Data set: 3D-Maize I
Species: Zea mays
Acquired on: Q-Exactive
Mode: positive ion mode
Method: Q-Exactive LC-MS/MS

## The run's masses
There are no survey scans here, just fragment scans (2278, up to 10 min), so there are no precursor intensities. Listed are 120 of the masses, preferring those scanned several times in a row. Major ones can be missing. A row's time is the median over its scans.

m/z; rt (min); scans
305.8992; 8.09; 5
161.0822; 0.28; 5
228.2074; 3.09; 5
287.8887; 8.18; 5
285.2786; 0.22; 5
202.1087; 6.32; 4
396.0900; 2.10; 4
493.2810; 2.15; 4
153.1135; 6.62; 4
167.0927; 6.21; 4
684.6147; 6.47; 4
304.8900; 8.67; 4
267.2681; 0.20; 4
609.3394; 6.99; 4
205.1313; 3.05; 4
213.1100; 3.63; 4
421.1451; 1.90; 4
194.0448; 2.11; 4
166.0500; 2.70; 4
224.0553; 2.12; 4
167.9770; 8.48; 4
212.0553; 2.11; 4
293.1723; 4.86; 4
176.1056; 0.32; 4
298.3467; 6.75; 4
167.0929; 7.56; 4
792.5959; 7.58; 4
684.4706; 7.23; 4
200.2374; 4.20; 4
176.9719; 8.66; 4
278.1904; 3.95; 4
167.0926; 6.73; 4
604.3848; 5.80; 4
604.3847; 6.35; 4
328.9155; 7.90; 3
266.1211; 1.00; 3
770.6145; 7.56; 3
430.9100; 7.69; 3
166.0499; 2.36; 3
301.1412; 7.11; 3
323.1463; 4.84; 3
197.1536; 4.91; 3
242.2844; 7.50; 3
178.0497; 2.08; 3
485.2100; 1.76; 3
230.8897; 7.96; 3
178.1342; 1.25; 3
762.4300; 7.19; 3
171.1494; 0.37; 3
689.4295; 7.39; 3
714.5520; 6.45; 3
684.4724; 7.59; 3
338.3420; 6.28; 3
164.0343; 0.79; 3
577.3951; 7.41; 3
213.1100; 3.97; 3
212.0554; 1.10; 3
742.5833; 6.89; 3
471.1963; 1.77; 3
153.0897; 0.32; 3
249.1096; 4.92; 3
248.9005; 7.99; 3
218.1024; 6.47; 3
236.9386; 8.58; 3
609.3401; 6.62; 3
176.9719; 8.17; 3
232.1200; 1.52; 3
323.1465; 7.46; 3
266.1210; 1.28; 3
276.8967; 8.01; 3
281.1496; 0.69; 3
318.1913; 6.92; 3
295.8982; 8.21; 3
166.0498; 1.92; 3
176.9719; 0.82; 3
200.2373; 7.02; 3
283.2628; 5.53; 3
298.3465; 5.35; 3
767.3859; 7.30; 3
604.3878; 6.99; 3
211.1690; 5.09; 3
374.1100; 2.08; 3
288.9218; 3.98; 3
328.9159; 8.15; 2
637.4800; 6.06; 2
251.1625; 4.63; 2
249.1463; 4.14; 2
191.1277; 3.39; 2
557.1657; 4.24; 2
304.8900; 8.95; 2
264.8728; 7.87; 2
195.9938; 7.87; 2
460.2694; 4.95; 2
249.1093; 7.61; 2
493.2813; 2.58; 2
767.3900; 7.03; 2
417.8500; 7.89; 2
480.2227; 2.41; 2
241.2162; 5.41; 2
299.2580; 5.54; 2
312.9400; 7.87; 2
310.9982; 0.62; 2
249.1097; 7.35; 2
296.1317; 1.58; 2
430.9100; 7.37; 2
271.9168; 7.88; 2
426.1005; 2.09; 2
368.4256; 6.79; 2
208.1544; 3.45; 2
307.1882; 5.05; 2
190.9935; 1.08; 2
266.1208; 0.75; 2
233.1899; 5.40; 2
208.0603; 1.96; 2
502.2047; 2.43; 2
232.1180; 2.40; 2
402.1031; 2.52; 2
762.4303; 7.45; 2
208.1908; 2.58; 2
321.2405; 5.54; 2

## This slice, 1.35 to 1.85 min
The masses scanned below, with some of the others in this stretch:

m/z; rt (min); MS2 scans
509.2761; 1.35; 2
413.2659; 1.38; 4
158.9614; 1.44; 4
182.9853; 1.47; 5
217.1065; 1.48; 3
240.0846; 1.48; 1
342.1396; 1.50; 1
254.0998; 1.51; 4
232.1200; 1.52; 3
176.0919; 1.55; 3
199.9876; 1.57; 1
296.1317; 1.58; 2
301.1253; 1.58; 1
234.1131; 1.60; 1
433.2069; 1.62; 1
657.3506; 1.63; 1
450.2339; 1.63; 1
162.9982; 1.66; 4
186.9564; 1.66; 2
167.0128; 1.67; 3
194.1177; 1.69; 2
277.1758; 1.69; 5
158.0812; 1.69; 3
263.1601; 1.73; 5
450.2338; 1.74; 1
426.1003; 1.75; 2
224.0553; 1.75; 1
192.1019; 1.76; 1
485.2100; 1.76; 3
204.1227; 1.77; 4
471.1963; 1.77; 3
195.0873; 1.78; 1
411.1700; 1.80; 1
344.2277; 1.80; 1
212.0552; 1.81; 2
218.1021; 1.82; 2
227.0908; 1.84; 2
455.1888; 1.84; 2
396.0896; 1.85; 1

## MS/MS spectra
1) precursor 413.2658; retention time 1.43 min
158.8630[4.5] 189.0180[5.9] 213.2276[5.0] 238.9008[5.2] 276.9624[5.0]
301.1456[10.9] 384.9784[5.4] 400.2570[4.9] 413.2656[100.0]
Tentative composition C24H38NaO4+.

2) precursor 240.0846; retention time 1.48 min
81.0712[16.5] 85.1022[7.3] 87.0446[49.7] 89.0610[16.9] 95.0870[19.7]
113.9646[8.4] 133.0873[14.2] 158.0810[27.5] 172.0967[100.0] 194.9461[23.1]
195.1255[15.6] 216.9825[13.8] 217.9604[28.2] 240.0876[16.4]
Ion C9H15NNaO5+, likely [M+Na]+ of C9H15NO5; structure open. Estimated probability 0.88. Class: Carboxylic acids and derivatives. Another ion of the same compound would help confirm this.
Peak formulas, by exact mass: 240.0876: C9H15NNaO5+ precursor | 172.0967: C8H14NO3+ loss of CHNaO2 | 158.0810: C7H12NO3+ loss of C2H3NaO2 | 133.0873: C6H13O3+ | 89.0610: C4H9O2+ | 87.0446: C4H7O2+ | 85.1022: C6H13+

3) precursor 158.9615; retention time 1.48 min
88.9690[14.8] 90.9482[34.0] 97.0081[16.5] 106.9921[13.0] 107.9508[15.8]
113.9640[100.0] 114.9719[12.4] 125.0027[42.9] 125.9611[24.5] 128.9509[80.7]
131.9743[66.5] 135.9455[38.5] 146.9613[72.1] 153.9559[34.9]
Reads as salt cluster ion. Estimated probability 0.80.

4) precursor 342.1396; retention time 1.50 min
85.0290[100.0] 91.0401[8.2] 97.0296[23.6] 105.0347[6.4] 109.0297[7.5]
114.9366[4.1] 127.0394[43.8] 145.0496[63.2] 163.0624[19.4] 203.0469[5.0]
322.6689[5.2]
Ion C12H24NO10+, likely [M+NH4]+ of C12H20O10; structure open. Estimated probability 0.98.
Ranked candidates for C12H20O10 [M+NH4]+: 0.11 bis-fructose 2',1:2,1'-dianhydride, OCC1OC2(COC3(CO2)OC(CO)C(O)C3O)C(O)C1O | 0.10 OCC1OC(O)C(O)C(O)C1OC1OC2COC(C2O)C1O | 0.10 OCC1OC2OCC3(OCC(O)C(O)C3O)OC2C(O)C1O | 0.10 OCC1OC2OC3C(OC(CO)C(O)C3O)OC2C(O)C1O | 0.09 OCC1OC2OCC3(OC(CO)C(O)C3O)OC2C(O)C1O | 0.50 none of these
Peak formulas, by exact mass: 163.0624: C9H9NO2+• | 145.0496: C6H9O4+ | 127.0394: C6H7O3+ | 109.0297: C6H5O2+ | 105.0347: C7H5O+ | 97.0296: C5H5O2+ | 91.0401: C3H7O3+ | 85.0290: C4H5O2+

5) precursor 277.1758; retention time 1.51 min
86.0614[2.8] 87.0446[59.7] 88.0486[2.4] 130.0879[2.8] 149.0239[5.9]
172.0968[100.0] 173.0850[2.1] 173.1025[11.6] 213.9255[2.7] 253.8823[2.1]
Tentative composition C12H25N2O5+. Estimated probability 0.90.
Peak formulas, by exact mass: 172.0968: C8H14NO3+ | 149.0239: C8H5O3+ | 87.0446: C4H7O2+

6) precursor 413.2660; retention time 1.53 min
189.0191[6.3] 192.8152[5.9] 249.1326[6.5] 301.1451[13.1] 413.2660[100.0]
Tentative composition C24H38NaO4+.

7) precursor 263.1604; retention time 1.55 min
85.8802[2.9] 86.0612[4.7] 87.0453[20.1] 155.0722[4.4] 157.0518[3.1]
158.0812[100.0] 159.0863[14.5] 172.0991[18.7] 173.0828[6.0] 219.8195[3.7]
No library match. Formula candidates: C11H23N2O5+, score 0.13. By mass alone: 173.0828 C9H9N4+.

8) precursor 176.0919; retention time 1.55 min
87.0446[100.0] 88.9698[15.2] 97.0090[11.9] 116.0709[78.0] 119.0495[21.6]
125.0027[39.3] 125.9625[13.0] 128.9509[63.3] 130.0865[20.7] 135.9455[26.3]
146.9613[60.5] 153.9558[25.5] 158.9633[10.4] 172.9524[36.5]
Ion C7H14NO4+, likely [M+H]+ of C7H13NO4; structure open. Much of the strong signal is not assigned to this ion.

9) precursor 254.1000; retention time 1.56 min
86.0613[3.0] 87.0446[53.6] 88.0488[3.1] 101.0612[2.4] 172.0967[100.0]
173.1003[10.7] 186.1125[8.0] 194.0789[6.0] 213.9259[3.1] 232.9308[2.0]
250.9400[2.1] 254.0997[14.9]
Tentatively 2-[acetyl(2-acetyloxyethyl)amino]ethyl acetate, CC(=O)OCCN(CCOC(C)=O)C(C)=O (C10H17NO5, [M+Na]+). Estimated probability 0.65. Class: Carboxylic acids and derivatives.
Ranked candidates for C10H17NO5 [M+Na]+: 0.65 2-[acetyl(2-acetyloxyethyl)amino]ethyl acetate, CC(=O)OCCN(CCOC(C)=O)C(C)=O | 0.35 none of these
Peak formulas, by exact mass: 254.0997: C10H17NNaO5+ precursor | 194.0789: C8H13NNaO3+ loss of C2H4O2 | 186.1125: C9H16NO3+ loss of CHNaO2 | 172.0967: C8H14NO3+ loss of C2H3NaO2 | 87.0446: C4H7O2+

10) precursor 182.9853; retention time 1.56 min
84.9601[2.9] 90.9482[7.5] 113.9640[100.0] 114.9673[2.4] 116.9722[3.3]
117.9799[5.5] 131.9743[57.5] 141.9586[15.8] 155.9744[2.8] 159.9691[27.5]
Reads as inorganic or metal-containing ion. Estimated probability 0.80.

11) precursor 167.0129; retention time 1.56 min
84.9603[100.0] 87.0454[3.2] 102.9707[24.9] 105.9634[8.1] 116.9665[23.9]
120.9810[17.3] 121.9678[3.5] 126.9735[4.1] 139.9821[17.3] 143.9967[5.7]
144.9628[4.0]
Reads as inorganic or metal-containing ion. Estimated probability 0.80.

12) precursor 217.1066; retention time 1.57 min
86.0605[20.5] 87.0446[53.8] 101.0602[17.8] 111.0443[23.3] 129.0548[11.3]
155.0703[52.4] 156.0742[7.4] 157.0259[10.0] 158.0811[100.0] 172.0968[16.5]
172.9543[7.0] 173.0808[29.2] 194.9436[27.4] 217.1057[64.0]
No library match. No confident formula. By mass alone: 111.0443 C6H7O2+, 101.0602 C5H9O2+, 87.0446 C4H7O2+, 86.0605 C4H8NO+.

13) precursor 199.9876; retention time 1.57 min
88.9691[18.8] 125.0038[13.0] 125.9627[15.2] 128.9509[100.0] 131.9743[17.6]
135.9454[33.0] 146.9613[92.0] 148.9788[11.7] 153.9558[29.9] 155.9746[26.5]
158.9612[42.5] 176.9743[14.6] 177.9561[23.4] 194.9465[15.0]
Reads as inorganic or metal-containing ion. Estimated probability 0.80.

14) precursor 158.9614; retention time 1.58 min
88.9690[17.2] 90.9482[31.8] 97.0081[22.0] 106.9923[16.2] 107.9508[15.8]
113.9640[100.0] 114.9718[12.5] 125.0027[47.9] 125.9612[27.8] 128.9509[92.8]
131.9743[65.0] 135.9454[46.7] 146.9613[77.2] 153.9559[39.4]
Reads as salt cluster ion. Estimated probability 0.80.

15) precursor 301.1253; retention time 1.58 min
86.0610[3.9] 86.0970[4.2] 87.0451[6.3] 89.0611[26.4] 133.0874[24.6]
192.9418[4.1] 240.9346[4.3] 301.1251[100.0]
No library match. No confident formula. By mass alone: 87.0451 C4H7O2+, 86.0970 C5H12N+, 86.0610 C4H8NO+.

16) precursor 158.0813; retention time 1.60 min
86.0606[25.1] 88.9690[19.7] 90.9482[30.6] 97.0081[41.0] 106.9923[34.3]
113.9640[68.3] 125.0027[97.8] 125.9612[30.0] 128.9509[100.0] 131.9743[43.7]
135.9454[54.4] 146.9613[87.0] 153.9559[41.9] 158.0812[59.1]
Composition C7H12NO3+; not identified further. Another ion of the same compound would help confirm this. Much of the strong signal is not assigned to this ion.

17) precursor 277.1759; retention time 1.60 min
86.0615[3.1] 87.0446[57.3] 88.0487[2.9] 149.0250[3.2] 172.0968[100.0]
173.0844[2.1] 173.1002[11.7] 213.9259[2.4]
Tentative composition C12H25N2O5+. Estimated probability 0.90.
Peak formulas, by exact mass: 172.0968: C8H14NO3+ | 87.0446: C4H7O2+

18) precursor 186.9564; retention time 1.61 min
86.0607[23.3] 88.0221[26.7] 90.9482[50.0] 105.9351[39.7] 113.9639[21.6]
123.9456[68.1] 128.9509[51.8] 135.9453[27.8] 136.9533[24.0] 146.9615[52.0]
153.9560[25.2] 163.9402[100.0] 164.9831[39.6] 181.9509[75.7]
Reads as inorganic or metal-containing ion. Estimated probability 0.80.

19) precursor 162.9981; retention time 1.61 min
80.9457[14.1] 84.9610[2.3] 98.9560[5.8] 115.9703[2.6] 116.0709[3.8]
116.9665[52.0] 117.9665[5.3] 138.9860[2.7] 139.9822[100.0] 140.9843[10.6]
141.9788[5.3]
Reads as inorganic or metal-containing ion. Estimated probability 0.80.

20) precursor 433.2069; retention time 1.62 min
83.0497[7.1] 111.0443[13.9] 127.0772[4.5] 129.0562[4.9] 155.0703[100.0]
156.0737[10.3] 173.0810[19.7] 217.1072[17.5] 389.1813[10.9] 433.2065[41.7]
Tentatively 1,4,7,14,17,20-hexaoxacyclohexacosane-8,13,21,26-tetrone, O=C1CCCCC(=O)OCCOCCOC(=O)CCCCC(=O)OCCOCCO1 (C20H32O10, [M+H]+). Estimated probability 0.67. Class: Carboxylic acids and derivatives.
Ranked candidates for C20H32O10 [M+H]+: 0.67 1,4,7,14,17,20-hexaoxacyclohexacosane-8,13,21,26-tetrone, O=C1CCCCC(=O)OCCOCCOC(=O)CCCCC(=O)OCCOCCO1 | 0.33 none of these
Peak formulas, by exact mass: 433.2065: C20H33O10+ precursor | 389.1813: C18H29O9+ loss of C2H4O | 217.1072: C10H17O5+ | 173.0810: C8H13O4+ | 155.0703: C8H11O3+ | 111.0443: C6H7O2+ | 83.0497: C5H7O+

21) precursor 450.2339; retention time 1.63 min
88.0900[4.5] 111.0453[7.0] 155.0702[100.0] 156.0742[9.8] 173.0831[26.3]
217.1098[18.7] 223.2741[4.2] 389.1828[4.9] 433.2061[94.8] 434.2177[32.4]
Tentatively 1,4,7,14,17,20-hexaoxacyclohexacosane-8,13,21,26-tetrone, O=C1CCCCC(=O)OCCOCCOC(=O)CCCCC(=O)OCCOCCO1 (C20H32O10, [M+NH4]+). Estimated probability 0.68. Class: Carboxylic acids and derivatives. A better scan would help confirm this.
Ranked candidates for C20H32O10 [M+NH4]+: 0.68 1,4,7,14,17,20-hexaoxacyclohexacosane-8,13,21,26-tetrone, O=C1CCCCC(=O)OCCOCCOC(=O)CCCCC(=O)OCCOCCO1 | 0.32 none of these
Peak formulas, by exact mass: 434.2177: C20H34O10+• | 389.1828: C18H29O9+ loss of C2H7NO | 217.1098: C13H15NO2+• | 155.0702: C8H11O3+ | 111.0453: C6H7O2+

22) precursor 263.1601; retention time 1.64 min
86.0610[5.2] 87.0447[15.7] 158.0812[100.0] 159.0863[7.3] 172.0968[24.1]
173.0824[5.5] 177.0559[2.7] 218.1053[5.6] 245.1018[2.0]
Tentative composition C11H23N2O5+. Estimated probability 0.80.
Ranked candidates: 0.06 NCCOCCOCCNC(=O)CCCC(=O)O as [M+H]+ | 0.06 2-(butanoylamino)-5-ethoxy-5-oxopentanoic acid, CCCC(=O)NC(CCC(=O)OCC)C(=O)O as [M+NH4]+ | 0.88 none of these
Peak formulas, by exact mass: 173.0824: C8H13O4+ loss of C3H10N2O | 172.0968: C8H14NO3+ loss of C3H9NO2 | 158.0812: C7H12NO3+ | 87.0447: C4H7O2+ | 86.0610: C4H8NO+

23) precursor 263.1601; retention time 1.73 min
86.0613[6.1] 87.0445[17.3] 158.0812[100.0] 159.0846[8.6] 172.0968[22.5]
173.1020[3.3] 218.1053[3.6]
Tentative composition C11H23N2O5+. Estimated probability 0.80.
Ranked candidates: 0.06 NCCOCCOCCNC(=O)CCCC(=O)O as [M+H]+ | 0.06 2-(butanoylamino)-5-ethoxy-5-oxopentanoic acid, CCCC(=O)NC(CCC(=O)OCC)C(=O)O as [M+NH4]+ | 0.88 none of these
Peak formulas, by exact mass: 172.0968: C8H14NO3+ loss of C3H9NO2 | 158.0812: C7H12NO3+ | 87.0445: C4H7O2+ | 86.0613: C4H8NO+

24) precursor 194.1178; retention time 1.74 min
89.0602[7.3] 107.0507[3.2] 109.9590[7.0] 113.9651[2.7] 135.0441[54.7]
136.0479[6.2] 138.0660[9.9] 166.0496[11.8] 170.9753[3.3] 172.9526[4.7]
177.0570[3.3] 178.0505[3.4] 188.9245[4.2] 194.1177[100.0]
Composition C11H16NO2+; not identified further. A better scan would help confirm this. Estimated probability 0.96.
Peak formulas, by exact mass: 194.1177: C11H16NO2+ precursor | 135.0441: C8H7O2+ loss of C3H9N

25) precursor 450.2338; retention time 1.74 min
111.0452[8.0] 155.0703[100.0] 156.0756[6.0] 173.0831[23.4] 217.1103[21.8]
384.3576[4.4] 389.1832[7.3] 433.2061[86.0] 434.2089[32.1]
Tentative composition C20H36NO10+. A better scan would help confirm this.

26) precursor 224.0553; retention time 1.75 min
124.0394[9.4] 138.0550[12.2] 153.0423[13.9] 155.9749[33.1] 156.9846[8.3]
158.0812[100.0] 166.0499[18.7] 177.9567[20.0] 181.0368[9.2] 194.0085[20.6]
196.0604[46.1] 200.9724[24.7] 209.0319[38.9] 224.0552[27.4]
Tentative composition C10H10NO5+. A better scan would help confirm this.

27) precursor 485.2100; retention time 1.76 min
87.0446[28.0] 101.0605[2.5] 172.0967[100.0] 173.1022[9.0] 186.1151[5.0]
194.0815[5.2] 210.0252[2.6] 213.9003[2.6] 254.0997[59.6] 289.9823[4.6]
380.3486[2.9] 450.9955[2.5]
Tentative composition C20H34N2NaO10+. Estimated probability 0.89. Class: Carboxylic acids and derivatives.
Peak formulas, by exact mass: 254.0997: C10H17NNaO5+ | 194.0815: C10H12NO3+ | 172.0967: C8H14NO3+ | 87.0446: C4H7O2+

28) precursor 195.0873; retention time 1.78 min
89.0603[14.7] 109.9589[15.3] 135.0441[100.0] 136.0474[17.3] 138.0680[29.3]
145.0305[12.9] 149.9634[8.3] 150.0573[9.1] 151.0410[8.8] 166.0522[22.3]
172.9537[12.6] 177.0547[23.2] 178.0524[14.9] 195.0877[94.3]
Tentative composition C8H11N4O2+.

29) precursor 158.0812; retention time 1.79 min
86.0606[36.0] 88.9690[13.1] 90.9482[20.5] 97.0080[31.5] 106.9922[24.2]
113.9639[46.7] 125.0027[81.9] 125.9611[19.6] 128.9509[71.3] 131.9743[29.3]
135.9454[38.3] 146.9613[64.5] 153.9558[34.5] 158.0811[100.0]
Composition C7H12NO3+; not identified further. Another ion of the same compound would help confirm this. Much of the strong signal is not assigned to this ion.

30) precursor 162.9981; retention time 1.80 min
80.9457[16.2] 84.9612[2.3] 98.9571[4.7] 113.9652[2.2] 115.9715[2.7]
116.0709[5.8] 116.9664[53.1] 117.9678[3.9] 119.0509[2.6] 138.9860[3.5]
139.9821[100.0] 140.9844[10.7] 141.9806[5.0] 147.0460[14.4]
Reads as inorganic or metal-containing ion. Estimated probability 0.80.

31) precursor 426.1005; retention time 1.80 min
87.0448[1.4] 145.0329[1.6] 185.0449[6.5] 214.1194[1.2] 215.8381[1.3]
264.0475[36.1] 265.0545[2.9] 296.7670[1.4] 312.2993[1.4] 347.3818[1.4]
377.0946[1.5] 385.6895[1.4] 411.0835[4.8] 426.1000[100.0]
Ion C16H21NNaO11+, likely [M+Na]+ of C16H21NO11; structure open. Estimated probability 0.79.
Ranked candidates for C16H21NO11 [M+Na]+: 0.12 COc1ccc2c(c1OC)OC(OC1OC(CO)C(O)C(O)C1O)C(=O)N2O | 0.88 none of these
Peak formulas, by exact mass: 426.1000: C16H21NNaO11+ precursor | 265.0545: C7H14NaO9+ | 264.0475: C9H12O9+• | 185.0449: C8H9O5+

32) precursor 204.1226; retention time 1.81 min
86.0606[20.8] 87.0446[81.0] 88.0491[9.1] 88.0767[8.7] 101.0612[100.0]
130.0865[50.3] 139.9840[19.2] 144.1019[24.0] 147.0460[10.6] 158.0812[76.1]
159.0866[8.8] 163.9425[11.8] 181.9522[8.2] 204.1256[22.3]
Composition C9H18NO4+; not identified further. Estimated probability 0.99. Class: Carboxylic acids and derivatives.
Peak formulas, by exact mass: 204.1256: C9H18NO4+ precursor | 158.0812: C7H12NO3+ loss of C2H6O | 144.1019: C7H14NO2+ loss of C2H4O2 | 130.0865: C6H12NO2+ loss of C3H6O2 | 88.0767: C4H10NO+ | 87.0446: C4H7O2+ | 86.0606: C4H8NO+

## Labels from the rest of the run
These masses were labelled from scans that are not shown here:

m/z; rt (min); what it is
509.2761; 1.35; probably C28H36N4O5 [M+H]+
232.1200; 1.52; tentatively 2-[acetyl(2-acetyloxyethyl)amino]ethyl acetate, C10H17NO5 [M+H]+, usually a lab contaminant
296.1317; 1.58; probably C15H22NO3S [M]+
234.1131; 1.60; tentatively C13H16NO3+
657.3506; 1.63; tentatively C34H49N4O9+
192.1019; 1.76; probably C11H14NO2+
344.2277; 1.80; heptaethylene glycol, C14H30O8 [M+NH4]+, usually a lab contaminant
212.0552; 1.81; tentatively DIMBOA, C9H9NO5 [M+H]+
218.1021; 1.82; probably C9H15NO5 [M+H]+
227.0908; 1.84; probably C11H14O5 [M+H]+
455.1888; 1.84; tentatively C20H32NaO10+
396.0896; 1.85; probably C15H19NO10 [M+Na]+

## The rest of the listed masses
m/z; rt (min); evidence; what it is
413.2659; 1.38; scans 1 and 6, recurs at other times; tentatively C24H38NaO4+ (perhaps background, or a peak's tail)
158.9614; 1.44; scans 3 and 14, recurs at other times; probably a salt cluster ion (perhaps background, or a peak's tail)
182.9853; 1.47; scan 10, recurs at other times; probably an inorganic or metal-containing ion (perhaps background, or a peak's tail)
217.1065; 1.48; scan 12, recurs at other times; unknown (perhaps background, or a peak's tail)
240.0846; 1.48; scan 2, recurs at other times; probably C9H15NO5 [M+Na]+ (perhaps background, or a peak's tail)
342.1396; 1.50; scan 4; probably C12H20O10 [M+NH4]+
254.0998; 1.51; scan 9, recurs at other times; tentatively 2-[acetyl(2-acetyloxyethyl)amino]ethyl acetate, C10H17NO5 [M+Na]+, usually a lab contaminant (perhaps background, or a peak's tail)
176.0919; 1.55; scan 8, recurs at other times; probably C7H13NO4 [M+H]+ (the spectrum may be mixed) (perhaps background, or a peak's tail)
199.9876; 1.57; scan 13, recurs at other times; probably an inorganic or metal-containing ion (perhaps background, or a peak's tail)
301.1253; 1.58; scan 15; unknown
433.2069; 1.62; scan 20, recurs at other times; tentatively 1,4,7,14,17,20-hexaoxacyclohexacosane-8,13,21,26-tetrone, C20H32O10 [M+H]+, usually a lab contaminant (perhaps background, or a peak's tail)
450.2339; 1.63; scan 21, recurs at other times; tentatively 1,4,7,14,17,20-hexaoxacyclohexacosane-8,13,21,26-tetrone, C20H32O10 [M+NH4]+, usually a lab contaminant (perhaps background, or a peak's tail)
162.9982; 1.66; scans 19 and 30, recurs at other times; probably an inorganic or metal-containing ion (perhaps background, or a peak's tail)
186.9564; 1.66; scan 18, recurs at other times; probably an inorganic or metal-containing ion (perhaps background, or a peak's tail)
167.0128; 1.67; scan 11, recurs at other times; probably an inorganic or metal-containing ion (perhaps background, or a peak's tail)
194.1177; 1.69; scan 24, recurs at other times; probably C11H16NO2+ (perhaps background, or a peak's tail)
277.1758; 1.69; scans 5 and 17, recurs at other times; tentatively C12H25N2O5+ (perhaps background, or a peak's tail)
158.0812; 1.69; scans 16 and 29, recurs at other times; probably C7H12NO3+ (the spectrum may be mixed) (perhaps background, or a peak's tail)
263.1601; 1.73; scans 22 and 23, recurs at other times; tentatively C11H23N2O5+ (perhaps background, or a peak's tail)
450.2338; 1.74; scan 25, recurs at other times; tentatively C20H36NO10+ (perhaps background, or a peak's tail)
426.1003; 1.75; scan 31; probably C16H21NO11 [M+Na]+
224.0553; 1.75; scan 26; tentatively C10H10NO5+
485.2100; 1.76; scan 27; tentatively C20H34N2NaO10+
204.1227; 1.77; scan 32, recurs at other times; C9H18NO4+ (perhaps background, or a peak's tail)
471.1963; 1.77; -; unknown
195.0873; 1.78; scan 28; tentatively C8H11N4O2+
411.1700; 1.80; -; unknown